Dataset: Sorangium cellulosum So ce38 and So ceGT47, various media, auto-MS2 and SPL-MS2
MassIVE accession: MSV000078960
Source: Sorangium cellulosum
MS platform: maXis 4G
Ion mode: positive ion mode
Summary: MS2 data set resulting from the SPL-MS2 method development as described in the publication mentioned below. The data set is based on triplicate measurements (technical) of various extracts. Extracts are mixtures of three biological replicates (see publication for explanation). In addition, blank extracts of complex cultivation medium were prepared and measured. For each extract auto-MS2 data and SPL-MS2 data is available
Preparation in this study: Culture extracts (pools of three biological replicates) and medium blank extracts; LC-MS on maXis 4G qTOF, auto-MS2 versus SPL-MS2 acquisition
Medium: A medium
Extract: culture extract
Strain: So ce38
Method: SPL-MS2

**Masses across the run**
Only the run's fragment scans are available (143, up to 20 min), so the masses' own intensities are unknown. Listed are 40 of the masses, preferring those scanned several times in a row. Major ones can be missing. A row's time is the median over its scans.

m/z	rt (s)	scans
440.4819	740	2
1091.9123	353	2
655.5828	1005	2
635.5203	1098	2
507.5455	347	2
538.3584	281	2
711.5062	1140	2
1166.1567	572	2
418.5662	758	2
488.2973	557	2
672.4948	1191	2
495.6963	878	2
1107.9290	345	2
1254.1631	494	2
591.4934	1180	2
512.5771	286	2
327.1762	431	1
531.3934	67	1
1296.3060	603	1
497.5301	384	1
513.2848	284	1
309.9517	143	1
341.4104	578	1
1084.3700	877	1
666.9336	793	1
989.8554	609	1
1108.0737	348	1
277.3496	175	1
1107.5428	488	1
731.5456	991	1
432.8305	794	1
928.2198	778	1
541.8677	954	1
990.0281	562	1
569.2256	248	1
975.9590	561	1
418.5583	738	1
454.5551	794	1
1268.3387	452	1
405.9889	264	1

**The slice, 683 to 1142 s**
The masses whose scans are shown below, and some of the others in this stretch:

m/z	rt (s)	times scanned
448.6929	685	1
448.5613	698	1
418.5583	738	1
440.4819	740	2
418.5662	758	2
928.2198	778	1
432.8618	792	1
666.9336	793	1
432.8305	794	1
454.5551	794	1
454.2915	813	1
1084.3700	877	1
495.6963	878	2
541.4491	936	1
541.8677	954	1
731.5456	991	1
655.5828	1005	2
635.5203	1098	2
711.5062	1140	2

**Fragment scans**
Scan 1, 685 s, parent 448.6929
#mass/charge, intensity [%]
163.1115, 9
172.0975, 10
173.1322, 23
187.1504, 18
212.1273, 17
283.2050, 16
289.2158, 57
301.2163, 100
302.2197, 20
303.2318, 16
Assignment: Fragments with one fitting formula: 173.1322 C13H17+. Formula: undetermined. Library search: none.

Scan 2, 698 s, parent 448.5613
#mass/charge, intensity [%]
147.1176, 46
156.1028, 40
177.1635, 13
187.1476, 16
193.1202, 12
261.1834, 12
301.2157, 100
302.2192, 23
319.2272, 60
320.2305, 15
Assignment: Fragments with one fitting formula: 156.1028 C8H14NO2+, 147.1176 C11H15+. Formula: undetermined. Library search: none.

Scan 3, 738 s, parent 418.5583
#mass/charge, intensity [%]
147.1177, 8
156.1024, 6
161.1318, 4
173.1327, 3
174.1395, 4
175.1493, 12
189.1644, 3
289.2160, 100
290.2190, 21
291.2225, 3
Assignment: Fragments with one fitting formula: 156.1024 C8H14NO2+, 147.1177 C11H15+. Formula: undetermined. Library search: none.

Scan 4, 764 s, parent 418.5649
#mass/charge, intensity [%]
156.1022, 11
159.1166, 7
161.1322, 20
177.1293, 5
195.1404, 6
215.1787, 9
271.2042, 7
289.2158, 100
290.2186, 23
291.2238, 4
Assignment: Fragments with one fitting formula: 161.1322 C12H17+, 159.1166 C12H15+. Formula: undetermined. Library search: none.

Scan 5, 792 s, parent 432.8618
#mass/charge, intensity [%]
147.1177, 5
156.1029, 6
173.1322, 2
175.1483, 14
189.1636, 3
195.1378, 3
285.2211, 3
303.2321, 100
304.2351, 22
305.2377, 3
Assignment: Ion formula probably C16H5BrCl2NaO4+. Some main peaks are unassigned, so the spectrum may be mixed.

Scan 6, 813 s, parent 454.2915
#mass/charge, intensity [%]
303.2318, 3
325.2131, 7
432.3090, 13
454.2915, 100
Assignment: Ion formula probably C26H41NNaO4+.

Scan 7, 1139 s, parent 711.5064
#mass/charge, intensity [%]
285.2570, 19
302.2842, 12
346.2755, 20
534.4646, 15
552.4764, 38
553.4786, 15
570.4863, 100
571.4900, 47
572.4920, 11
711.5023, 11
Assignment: A weak lead: PE-Cer 37:5;O3, C39H71N2O7P, [M+H]+. (p = 0.64).
Peak formulas, by exact mass: m/z 285.2570 C21H33+ | m/z 302.2842 C21H36N+ | m/z 346.2755 C22H36NO2+ | m/z 570.4863 C37H64NO3+ (C2H8NO4P lost) | m/z 711.5023 C39H72N2O7P+ (precursor)

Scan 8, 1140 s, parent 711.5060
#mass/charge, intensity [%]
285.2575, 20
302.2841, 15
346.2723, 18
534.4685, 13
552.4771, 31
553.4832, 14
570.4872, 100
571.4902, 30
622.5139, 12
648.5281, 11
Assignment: A weak lead: PE-Cer 37:5;O3, C39H71N2O7P, [M+H]+. (p = 0.64).
Peak formulas, by exact mass: m/z 285.2575 C21H33+ | m/z 302.2841 C21H36N+ | m/z 346.2723 C22H36NO2+ | m/z 570.4872 C37H64NO3+ (C2H8NO4P lost)

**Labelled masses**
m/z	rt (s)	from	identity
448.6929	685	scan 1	unknown
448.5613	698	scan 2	unknown
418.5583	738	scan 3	unknown
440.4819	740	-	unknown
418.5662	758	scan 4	unknown
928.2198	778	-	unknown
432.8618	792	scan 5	tentatively C16H5BrCl2NaO4+ (the spectrum may be mixed)
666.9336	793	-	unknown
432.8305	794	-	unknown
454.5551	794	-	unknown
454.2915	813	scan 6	tentatively C26H41NNaO4+
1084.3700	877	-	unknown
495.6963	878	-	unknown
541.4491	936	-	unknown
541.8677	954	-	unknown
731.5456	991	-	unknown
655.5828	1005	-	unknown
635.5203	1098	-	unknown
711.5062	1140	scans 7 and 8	tentatively PE-Cer 37:5;O3, C39H71N2O7P [M+H]+